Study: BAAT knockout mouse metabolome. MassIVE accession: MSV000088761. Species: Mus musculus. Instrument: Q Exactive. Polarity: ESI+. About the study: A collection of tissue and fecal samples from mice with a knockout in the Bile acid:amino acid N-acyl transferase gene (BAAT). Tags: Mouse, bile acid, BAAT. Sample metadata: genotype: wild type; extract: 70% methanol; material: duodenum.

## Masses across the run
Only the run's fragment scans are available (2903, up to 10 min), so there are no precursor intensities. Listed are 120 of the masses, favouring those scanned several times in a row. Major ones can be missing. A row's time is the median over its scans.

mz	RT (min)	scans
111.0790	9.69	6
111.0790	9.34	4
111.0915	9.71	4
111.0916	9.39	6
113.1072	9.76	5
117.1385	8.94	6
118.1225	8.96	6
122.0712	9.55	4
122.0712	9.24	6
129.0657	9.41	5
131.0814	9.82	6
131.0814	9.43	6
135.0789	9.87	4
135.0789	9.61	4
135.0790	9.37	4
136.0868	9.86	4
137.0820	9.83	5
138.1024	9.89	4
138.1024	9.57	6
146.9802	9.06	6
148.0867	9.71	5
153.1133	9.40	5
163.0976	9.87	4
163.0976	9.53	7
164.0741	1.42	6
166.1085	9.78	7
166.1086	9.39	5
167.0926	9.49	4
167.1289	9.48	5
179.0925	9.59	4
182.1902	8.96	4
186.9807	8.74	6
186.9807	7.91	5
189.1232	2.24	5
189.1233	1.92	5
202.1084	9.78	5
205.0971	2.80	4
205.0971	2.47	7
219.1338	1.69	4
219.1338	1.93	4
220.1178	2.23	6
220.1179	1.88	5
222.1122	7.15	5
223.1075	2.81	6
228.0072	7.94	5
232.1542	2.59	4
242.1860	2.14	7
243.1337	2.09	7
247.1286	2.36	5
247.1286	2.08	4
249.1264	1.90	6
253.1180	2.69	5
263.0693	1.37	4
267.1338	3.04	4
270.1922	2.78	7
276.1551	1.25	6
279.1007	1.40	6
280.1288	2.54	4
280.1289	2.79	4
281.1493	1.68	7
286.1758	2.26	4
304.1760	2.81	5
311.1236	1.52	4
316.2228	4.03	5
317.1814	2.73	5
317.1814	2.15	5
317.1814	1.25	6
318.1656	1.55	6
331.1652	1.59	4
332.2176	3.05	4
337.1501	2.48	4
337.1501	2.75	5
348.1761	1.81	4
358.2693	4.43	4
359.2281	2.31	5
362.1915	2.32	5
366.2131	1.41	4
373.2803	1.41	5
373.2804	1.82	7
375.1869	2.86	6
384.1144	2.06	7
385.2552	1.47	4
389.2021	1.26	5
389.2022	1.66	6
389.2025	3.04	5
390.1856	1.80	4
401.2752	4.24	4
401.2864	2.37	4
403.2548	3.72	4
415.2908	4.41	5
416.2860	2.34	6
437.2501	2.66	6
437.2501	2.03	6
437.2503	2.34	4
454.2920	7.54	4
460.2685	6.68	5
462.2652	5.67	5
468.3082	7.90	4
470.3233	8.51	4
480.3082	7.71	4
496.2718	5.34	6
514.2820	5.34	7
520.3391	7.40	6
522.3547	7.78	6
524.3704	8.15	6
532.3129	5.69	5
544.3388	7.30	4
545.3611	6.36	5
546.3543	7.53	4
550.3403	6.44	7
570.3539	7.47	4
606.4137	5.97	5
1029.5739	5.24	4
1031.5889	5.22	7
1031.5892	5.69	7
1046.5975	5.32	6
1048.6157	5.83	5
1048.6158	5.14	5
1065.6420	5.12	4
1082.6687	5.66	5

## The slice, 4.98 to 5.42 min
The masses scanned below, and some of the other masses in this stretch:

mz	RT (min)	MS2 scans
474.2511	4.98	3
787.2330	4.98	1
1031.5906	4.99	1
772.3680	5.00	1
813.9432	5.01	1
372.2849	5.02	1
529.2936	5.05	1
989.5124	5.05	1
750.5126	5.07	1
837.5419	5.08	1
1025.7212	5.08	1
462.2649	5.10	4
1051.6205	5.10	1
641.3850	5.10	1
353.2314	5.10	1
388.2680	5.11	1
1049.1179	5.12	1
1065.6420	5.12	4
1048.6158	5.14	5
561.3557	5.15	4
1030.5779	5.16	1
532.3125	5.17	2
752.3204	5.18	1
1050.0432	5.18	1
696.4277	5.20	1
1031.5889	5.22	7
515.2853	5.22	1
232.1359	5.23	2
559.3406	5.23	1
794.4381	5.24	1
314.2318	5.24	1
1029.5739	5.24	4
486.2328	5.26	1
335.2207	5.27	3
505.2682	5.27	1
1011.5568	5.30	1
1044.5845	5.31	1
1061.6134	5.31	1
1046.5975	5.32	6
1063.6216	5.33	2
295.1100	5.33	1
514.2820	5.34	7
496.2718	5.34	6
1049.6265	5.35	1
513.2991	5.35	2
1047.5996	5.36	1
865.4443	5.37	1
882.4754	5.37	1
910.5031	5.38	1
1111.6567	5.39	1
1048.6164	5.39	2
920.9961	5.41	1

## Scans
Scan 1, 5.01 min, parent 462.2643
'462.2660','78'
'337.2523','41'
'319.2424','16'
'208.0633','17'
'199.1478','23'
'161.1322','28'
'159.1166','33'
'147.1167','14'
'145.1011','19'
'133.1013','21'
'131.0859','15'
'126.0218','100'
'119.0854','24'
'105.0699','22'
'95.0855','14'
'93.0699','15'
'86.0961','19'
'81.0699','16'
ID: The ion is C29H36NO4+. May be an in-source fragment.
Annotated peaks:
m/z 81.0699 C6H9+
m/z 86.0961 C5H12N+
m/z 93.0699 C7H9+
m/z 95.0855 C7H11+
m/z 105.0699 C8H9+
m/z 119.0854 C9H11+
m/z 131.0859 C10H11+
m/z 133.1013 C10H13+
m/z 145.1011 C11H13+
m/z 147.1167 C11H15+
m/z 159.1166 C12H15+
m/z 161.1322 C12H17+
m/z 199.1478 C15H19+
m/z 319.2424 C24H31+
m/z 337.2523 C24H33O+
m/z 462.2660 C29H36NO4+ precursor

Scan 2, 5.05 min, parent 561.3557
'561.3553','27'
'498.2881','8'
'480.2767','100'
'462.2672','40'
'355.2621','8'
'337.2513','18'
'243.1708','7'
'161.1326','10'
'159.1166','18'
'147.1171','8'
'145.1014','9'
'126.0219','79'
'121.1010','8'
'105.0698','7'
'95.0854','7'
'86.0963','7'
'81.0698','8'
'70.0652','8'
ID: Ion formula probably C28H53N2O7S+.
Annotated peaks:
m/z 70.0652 C4H8N+
m/z 81.0698 C6H9+
m/z 86.0963 C5H12N+
m/z 95.0854 C7H11+
m/z 105.0698 C8H9+
m/z 121.1010 C9H13+
m/z 126.0219 C2H8NO3S+
m/z 145.1014 C11H13+
m/z 147.1171 C11H15+
m/z 159.1166 C12H15+
m/z 161.1326 C12H17+
m/z 243.1708 C12H23N2O3+
m/z 337.2513 C16H37N2O3S+
m/z 462.2672 C26H40NO4S+
m/z 480.2767 C26H42NO5S+
m/z 498.2881 C26H44NO6S+
m/z 561.3553 C28H53N2O7S+ precursor

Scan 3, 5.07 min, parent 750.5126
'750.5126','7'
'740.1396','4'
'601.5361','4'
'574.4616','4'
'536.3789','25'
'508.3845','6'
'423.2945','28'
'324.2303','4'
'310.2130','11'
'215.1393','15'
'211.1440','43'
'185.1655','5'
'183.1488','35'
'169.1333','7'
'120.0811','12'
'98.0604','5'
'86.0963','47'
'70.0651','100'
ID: Low-mass fragments fit 169.1333 C9H17N2O+, 120.0811 C8H10N+, 86.0963 C5H12N+, 70.0651 C4H8N+.

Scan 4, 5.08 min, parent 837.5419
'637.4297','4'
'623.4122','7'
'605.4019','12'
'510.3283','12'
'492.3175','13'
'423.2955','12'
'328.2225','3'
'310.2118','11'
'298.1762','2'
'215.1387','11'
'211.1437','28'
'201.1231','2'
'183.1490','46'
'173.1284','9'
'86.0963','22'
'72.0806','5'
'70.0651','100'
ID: Ion formula probably C41H73N8O10+.
Annotated peaks:
m/z 70.0651 C4H8N+
m/z 72.0806 C4H10N+
m/z 86.0963 C5H12N+
m/z 173.1284 C8H17N2O2+
m/z 183.1490 C10H19N2O+
m/z 211.1437 C11H19N2O2+
m/z 215.1387 C10H19N2O3+
m/z 310.2118 C16H28N3O3+
m/z 623.4122 C31H55N6O7+

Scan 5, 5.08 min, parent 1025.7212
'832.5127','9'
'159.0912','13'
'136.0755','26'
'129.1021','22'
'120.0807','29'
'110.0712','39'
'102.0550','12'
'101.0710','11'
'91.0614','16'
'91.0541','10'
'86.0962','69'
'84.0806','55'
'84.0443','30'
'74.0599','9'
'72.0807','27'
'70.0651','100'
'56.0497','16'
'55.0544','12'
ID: Low-mass fragments fit 159.0912 C10H11N2+, 136.0755 C8H10NO+, 129.1021 C6H13N2O+, 120.0807 C8H10N+, 110.0712 C5H8N3+, 102.0550 C4H8NO2+, 101.0710 C4H9N2O+, 91.0541 C7H7+, 86.0962 C5H12N+, 84.0806 C5H10N+, 84.0443 C4H6NO+, 74.0599 C3H8NO+, 72.0807 C4H10N+, 70.0651 C4H8N+, 56.0497 C3H6N+, 55.0544 C4H7+.

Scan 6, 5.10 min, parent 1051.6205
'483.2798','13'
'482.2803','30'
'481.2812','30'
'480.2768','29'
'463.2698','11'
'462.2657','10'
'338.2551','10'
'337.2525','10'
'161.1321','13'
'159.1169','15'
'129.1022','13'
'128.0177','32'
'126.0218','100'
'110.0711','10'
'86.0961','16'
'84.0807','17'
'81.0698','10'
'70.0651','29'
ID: Ion formula probably C48H97N2O18P2+. The call may need more than this one scan.
Annotated peaks:
m/z 70.0651 C4H8N+
m/z 81.0698 C6H9+
m/z 84.0807 C5H10N+
m/z 86.0961 C5H12N+
m/z 129.1022 C6H13N2O+
m/z 159.1169 C12H15+
m/z 161.1321 C12H17+

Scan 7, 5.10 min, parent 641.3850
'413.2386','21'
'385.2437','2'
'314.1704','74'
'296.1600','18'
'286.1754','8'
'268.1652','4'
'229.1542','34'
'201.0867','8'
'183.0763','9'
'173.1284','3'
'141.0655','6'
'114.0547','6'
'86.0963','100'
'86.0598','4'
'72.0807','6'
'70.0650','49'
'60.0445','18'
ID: C30H53N6O9+; most likely C30H52N6O9 as [M+H]+. No structure assigned.
Annotated peaks:
m/z 60.0445 C2H6NO+
m/z 70.0650 C4H8N+
m/z 72.0807 C4H10N+
m/z 86.0598 C4H8NO+
m/z 86.0963 C5H12N+
m/z 114.0547 C5H8NO2+
m/z 141.0655 C6H9N2O2+
m/z 183.0763 C8H11N2O3+
m/z 201.0867 C8H13N2O4+
m/z 229.1542 C11H21N2O3+
m/z 268.1652 C13H22N3O3+
m/z 286.1754 C13H24N3O4+
m/z 296.1600 C14H22N3O4+
m/z 314.1704 C14H24N3O5+
m/z 413.2386 C19H33N4O6+

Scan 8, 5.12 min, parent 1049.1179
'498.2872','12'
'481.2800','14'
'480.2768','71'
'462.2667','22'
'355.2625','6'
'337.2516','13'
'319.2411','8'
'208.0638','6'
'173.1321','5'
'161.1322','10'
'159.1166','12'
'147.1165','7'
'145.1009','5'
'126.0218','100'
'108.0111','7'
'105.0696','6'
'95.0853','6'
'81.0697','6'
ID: Low-mass fragments fit 173.1321 C13H17+, 161.1322 C12H17+, 159.1166 C12H15+, 147.1165 C11H15+, 145.1009 C11H13+, 105.0696 C8H9+, 95.0853 C7H11+, 81.0697 C6H9+.

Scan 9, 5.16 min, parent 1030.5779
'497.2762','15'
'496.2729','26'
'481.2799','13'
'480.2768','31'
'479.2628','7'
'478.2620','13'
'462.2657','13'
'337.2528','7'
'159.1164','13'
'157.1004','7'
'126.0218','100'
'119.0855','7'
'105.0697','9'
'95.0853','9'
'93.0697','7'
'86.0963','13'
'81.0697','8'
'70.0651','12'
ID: Low-mass fragments fit 159.1164 C12H15+, 157.1004 C12H13+, 119.0855 C9H11+, 105.0697 C8H9+, 95.0853 C7H11+, 93.0697 C7H9+, 86.0963 C5H12N+, 81.0697 C6H9+, 70.0651 C4H8N+.

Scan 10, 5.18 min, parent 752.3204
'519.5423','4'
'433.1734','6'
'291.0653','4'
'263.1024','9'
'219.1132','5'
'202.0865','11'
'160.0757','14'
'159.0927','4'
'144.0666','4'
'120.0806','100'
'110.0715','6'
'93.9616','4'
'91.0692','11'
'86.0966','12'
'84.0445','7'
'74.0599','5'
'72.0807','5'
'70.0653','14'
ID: C36H46N7O11+; most likely C36H45N7O11 as [M+H]+. No structure assigned. Likely class: Polypeptides.
Annotated peaks:
m/z 70.0653 C4H8N+
m/z 72.0807 C4H10N+
m/z 74.0599 C3H8NO+
m/z 84.0445 C4H6NO+
m/z 86.0966 C5H12N+
m/z 110.0715 C5H8N3+
m/z 120.0806 C8H10N+
m/z 160.0757 C10H10NO+
m/z 202.0865 C12H12NO2+
m/z 219.1132 C12H15N2O2+
m/z 263.1024 C13H15N2O4+

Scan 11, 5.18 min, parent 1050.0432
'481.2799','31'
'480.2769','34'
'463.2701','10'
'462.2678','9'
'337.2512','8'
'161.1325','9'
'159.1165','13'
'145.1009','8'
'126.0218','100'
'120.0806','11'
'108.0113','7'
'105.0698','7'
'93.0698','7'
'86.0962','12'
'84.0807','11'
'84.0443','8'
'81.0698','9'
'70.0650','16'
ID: Low-mass fragments fit 161.1325 C12H17+, 159.1165 C12H15+, 145.1009 C11H13+, 120.0806 C8H10N+, 105.0698 C8H9+, 93.0698 C7H9+, 86.0962 C5H12N+, 84.0807 C5H10N+, 84.0443 C4H6NO+, 81.0698 C6H9+, 70.0650 C4H8N+.

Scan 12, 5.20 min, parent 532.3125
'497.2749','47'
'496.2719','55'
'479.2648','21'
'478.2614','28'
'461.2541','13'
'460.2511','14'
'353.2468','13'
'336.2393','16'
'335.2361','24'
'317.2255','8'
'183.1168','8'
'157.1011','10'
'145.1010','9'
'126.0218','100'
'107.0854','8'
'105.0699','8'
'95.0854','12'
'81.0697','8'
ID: C26H47N2O7S+; most likely C26H43NO7S as [M+NH4]+. No structure assigned. The selected precursor is its M+1 isotope peak.

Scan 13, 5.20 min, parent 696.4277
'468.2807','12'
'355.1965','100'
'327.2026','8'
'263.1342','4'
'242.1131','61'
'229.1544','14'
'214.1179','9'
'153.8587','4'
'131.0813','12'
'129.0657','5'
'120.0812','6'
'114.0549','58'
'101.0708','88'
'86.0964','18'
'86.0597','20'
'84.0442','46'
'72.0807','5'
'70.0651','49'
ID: Ion formula probably C33H58N7O9+.
Annotated peaks:
m/z 70.0651 C4H8N+
m/z 72.0807 C4H10N+
m/z 84.0442 C4H6NO+
m/z 86.0597 C4H8NO+
m/z 86.0964 C5H12N+
m/z 101.0708 C4H9N2O+
m/z 114.0549 C5H8NO2+
m/z 120.0812 C8H10N+
m/z 129.0657 C5H9N2O2+
m/z 131.0813 C5H11N2O2+
m/z 214.1179 C9H16N3O3+
m/z 229.1544 C11H21N2O3+
m/z 242.1131 C10H16N3O4+
m/z 263.1342 C9H19N4O5+
m/z 327.2026 C15H27N4O4+
m/z 468.2807 C22H38N5O6+

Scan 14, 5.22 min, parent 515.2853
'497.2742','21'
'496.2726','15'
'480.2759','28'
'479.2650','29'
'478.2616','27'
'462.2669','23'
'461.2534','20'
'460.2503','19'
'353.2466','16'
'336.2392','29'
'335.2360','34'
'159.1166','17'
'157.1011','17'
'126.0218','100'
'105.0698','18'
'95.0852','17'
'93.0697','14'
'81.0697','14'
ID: Losses from the precursor: H2O to 497.2742, 2 H2O to 479.2650, 3 H2O to 461.2534. Low-mass fragments fit 159.1166 C12H15+, 157.1011 C12H13+, 105.0698 C8H9+, 95.0852 C7H11+, 93.0697 C7H9+, 81.0697 C6H9+.

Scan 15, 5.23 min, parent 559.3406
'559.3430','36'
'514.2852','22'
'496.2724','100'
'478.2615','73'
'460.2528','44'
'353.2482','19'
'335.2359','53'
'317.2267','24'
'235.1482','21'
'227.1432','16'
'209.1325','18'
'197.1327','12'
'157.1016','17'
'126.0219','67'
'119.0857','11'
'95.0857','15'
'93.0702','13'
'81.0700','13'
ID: Low-mass fragments fit 157.1016 C12H13+, 119.0857 C9H11+, 95.0857 C7H11+, 93.0702 C7H9+, 81.0700 C6H9+.

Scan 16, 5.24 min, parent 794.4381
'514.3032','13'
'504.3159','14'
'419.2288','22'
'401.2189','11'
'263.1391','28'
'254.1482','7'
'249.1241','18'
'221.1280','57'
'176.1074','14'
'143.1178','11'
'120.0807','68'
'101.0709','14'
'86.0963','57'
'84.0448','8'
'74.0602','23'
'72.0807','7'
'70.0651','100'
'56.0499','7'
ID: Low-mass fragments fit 143.1178 C7H15N2O+, 120.0807 C8H10N+, 101.0709 C4H9N2O+, 86.0963 C5H12N+, 84.0448 C4H6NO+, 74.0602 C3H8NO+, 72.0807 C4H10N+, 70.0651 C4H8N+, 56.0499 C3H6N+.

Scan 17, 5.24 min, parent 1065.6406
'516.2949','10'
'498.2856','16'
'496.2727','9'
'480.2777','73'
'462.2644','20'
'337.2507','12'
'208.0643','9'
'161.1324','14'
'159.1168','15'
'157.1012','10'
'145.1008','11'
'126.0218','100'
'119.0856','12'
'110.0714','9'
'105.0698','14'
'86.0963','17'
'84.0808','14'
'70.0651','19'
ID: Low-mass fragments fit 161.1324 C12H17+, 159.1168 C12H15+, 157.1012 C12H13+, 145.1008 C11H13+, 119.0856 C9H11+, 110.0714 C5H8N3+, 105.0698 C8H9+, 86.0963 C5H12N+, 84.0808 C5H10N+, 70.0651 C4H8N+.

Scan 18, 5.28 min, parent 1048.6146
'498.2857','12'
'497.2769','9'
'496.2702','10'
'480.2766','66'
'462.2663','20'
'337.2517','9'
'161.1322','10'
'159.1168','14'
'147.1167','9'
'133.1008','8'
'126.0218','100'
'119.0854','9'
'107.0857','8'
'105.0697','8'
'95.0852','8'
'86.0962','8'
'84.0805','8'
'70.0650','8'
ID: Likely Taurocholic acid, CC(CCC(=O)NCCS(=O)(=O)O)C1CCC2C3C(O)CC4CC(O)CCC4(C)C3CC(O)C12C or a close isomer (C26H45NO7S, [2M+NH4]+). Likely class: Steroids and steroid derivatives. Another ion of the same compound would help confirm this.
Annotated peaks:
m/z 70.0650 C4H8N+
m/z 84.0805 C5H10N+
m/z 86.0962 C5H12N+
m/z 95.0852 C7H11+
m/z 105.0697 C8H9+
m/z 107.0857 C8H11+
m/z 119.0854 C9H11+
m/z 126.0218 C2H8NO3S+
m/z 133.1008 C10H13+
m/z 147.1167 C11H15+
m/z 159.1168 C12H15+
m/z 161.1322 C12H17+
m/z 480.2766 C26H42NO5S+
m/z 497.2769 C23H45O9S+

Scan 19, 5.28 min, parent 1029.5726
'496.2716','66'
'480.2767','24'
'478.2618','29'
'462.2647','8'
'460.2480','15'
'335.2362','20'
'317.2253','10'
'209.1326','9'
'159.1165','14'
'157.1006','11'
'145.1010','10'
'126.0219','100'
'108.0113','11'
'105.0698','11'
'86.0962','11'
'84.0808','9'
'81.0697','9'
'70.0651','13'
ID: Low-mass fragments fit 159.1165 C12H15+, 157.1006 C12H13+, 145.1010 C11H13+, 105.0698 C8H9+, 86.0962 C5H12N+, 84.0808 C5H10N+, 81.0697 C6H9+, 70.0651 C4H8N+.

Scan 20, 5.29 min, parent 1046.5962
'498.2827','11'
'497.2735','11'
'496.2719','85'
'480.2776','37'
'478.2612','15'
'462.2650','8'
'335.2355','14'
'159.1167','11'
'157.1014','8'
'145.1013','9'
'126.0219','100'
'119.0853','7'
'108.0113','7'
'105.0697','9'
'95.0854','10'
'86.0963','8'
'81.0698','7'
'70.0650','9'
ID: Low-mass fragments fit 159.1167 C12H15+, 157.1014 C12H13+, 145.1013 C11H13+, 119.0853 C9H11+, 105.0697 C8H9+, 95.0854 C7H11+, 86.0963 C5H12N+, 81.0698 C6H9+, 70.0650 C4H8N+.

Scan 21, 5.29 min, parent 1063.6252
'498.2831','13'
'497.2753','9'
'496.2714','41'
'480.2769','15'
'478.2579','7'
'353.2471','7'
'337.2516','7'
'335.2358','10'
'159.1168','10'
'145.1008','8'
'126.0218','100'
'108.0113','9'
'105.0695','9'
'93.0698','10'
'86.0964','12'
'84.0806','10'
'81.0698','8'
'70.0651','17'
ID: Low-mass fragments fit 159.1168 C12H15+, 145.1008 C11H13+, 105.0695 C8H9+, 93.0698 C7H9+, 86.0964 C5H12N+, 84.0806 C5H10N+, 81.0698 C6H9+, 70.0651 C4H8N+.

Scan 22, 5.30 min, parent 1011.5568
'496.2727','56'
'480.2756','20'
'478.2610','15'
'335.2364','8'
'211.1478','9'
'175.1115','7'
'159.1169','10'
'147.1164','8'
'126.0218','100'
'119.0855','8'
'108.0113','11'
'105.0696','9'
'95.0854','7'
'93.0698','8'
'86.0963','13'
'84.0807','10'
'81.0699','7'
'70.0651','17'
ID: Low-mass fragments fit 159.1169 C12H15+, 147.1164 C11H15+, 119.0855 C9H11+, 105.0696 C8H9+, 95.0854 C7H11+, 93.0698 C7H9+, 86.0963 C5H12N+, 84.0807 C5H10N+, 81.0699 C6H9+, 70.0651 C4H8N+.

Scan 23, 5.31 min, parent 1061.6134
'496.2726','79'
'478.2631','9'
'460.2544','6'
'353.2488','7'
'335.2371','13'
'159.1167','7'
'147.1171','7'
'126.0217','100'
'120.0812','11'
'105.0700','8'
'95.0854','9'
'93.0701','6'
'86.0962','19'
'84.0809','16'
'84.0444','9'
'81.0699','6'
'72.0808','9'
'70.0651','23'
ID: Low-mass fragments fit 159.1167 C12H15+, 147.1171 C11H15+, 105.0700 C8H9+, 95.0854 C7H11+, 93.0701 C7H9+, 86.0962 C5H12N+, 84.0809 C5H10N+, 84.0444 C4H6NO+, 81.0699 C6H9+, 72.0808 C4H10N+, 70.0651 C4H8N+.

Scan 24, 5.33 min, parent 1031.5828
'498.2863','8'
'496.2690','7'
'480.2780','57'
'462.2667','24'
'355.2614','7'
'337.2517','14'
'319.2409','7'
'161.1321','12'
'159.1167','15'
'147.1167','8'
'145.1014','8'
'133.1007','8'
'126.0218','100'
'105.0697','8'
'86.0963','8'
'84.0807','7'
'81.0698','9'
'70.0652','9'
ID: Elutes with scan 18, and the two masses fit one molecule, C26H45NO7S, as [2M+NH4]+ there and [2M+H]+ here. Without that clue: Low-mass fragments fit 161.1321 C12H17+, 159.1167 C12H15+, 147.1167 C11H15+, 145.1014 C11H13+, 133.1007 C10H13+, 105.0697 C8H9+, 86.0963 C5H12N+, 84.0807 C5H10N+, 81.0698 C6H9+, 70.0652 C4H8N+.

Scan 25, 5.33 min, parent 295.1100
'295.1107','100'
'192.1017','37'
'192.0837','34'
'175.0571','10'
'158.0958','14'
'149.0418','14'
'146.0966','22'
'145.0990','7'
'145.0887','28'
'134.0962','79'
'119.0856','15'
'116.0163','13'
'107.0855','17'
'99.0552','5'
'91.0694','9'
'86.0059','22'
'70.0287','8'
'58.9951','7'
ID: C14H19N2O3S+; most likely C14H18N2O3S as [M+H]+. No structure assigned. Likely class: Carboxylic acids and derivatives.
Annotated peaks:
m/z 58.9951 C2H3S+
m/z 70.0287 C3H4NO+
m/z 86.0059 C3H4NS+
m/z 99.0552 C4H7N2O+
m/z 107.0855 C8H11+
m/z 116.0163 C4H6NOS+
m/z 119.0856 C9H11+
m/z 134.0962 C9H12N+
m/z 145.0887 C10H11N+•
m/z 146.0966 C10H12N+
m/z 149.0418 C9H9S+
m/z 158.0958 C11H12N+
m/z 175.0571 C11H11S+
m/z 192.0837 C11H14NS+
m/z 192.1017 C11H14NO2+
m/z 295.1107 C14H19N2O3S+ precursor

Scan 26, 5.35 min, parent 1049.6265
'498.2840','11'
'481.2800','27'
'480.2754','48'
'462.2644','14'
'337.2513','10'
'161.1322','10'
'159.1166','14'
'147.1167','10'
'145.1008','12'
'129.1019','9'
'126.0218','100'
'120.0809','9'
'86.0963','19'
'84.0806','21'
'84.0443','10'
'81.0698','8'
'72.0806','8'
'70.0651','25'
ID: Low-mass fragments fit 161.1322 C12H17+, 159.1166 C12H15+, 147.1167 C11H15+, 145.1008 C11H13+, 129.1019 C6H13N2O+, 120.0809 C8H10N+, 86.0963 C5H12N+, 84.0806 C5H10N+, 84.0443 C4H6NO+, 81.0698 C6H9+, 72.0806 C4H10N+, 70.0651 C4H8N+.

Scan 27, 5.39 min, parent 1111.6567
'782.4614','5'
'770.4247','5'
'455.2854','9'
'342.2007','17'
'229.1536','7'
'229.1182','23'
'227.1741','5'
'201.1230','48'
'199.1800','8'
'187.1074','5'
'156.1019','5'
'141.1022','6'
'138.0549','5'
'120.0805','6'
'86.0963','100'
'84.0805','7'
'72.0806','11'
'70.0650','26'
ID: C58H99N2O14S2+; most likely C29H49NO7S as [2M+H]+. No structure assigned. Another ion of the same compound would help confirm this.
Annotated peaks:
m/z 70.0650 C4H8N+
m/z 72.0806 C4H10N+
m/z 84.0805 C5H10N+
m/z 86.0963 C5H12N+
m/z 120.0805 C8H10N+
m/z 138.0549 C7H8NO2+
m/z 141.1022 C7H13N2O+
m/z 156.1019 C8H14NO2+
m/z 187.1074 C8H15N2O3+
m/z 199.1800 C11H23N2O+
m/z 201.1230 C9H17N2O3+
m/z 229.1182 C10H17N2O4+
m/z 229.1536 C11H21N2O3+
m/z 342.2007 C22H30OS+•

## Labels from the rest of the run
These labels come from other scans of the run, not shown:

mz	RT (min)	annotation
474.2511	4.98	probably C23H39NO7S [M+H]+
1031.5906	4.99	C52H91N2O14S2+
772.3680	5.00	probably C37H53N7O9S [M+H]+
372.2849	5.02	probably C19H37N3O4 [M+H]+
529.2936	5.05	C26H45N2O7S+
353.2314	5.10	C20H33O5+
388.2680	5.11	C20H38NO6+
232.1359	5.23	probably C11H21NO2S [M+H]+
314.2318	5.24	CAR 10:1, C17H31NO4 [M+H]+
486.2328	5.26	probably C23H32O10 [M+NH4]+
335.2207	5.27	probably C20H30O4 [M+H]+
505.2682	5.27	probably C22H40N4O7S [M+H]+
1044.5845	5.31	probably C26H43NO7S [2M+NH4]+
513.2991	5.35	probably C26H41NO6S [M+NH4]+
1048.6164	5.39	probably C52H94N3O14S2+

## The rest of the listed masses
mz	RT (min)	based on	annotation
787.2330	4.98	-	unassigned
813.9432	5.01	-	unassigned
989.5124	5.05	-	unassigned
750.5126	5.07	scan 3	unassigned
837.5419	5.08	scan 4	tentatively C41H73N8O10+
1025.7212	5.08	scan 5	unassigned
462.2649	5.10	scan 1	probably C29H36NO4+
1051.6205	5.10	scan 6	tentatively C48H97N2O18P2+
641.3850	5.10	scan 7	probably C30H52N6O9 [M+H]+
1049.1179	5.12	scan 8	unassigned
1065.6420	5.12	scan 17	unassigned
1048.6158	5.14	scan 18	likely Taurocholic acid or an isomer, C26H45NO7S [2M+NH4]+
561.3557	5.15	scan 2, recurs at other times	tentatively C28H53N2O7S+ (perhaps background, or a peak's tail)
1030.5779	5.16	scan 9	unassigned
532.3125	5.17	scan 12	perhaps an isotope peak of C26H47N2O7S+
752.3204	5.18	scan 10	probably C36H45N7O11 [M+H]+
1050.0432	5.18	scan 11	unassigned
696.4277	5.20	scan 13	tentatively C33H58N7O9+
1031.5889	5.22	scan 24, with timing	probably [2M+H]+ of the molecule that gives 1048.6158 (likely Taurocholic acid or an isomer)
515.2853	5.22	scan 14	unassigned
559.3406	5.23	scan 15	unassigned
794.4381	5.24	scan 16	unassigned
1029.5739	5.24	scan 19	unassigned
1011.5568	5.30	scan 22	unassigned
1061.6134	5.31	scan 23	unassigned
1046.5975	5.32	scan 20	unassigned
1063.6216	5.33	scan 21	unassigned
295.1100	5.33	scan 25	probably C14H18N2O3S [M+H]+
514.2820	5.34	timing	probably [M+H]+ of the molecule that gives 1044.5845 (C26H43NO7S)
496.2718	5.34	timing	probably [M+H]+ of the molecule that gives 513.2991 (C26H41NO6S)
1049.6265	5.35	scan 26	unassigned
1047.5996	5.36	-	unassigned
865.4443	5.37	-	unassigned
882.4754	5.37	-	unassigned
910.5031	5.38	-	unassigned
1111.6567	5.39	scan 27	probably C29H49NO7S [2M+H]+
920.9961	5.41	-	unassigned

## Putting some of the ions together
- At 5.14 min, 2 masses probably come from one molecule, likely Taurocholic acid or an isomer (C26H45NO7S): 1048.6158 [2M+NH4]+ and 1031.5889 [2M+H]+.
- At 5.31 min, 2 masses probably come from one molecule, C26H43NO7S: 1044.5845 [2M+NH4]+ and 514.2820 [M+H]+.
- At 5.35 min, 2 masses probably come from one molecule, C26H41NO6S: 513.2991 [M+NH4]+ and 496.2718 [M+H]+.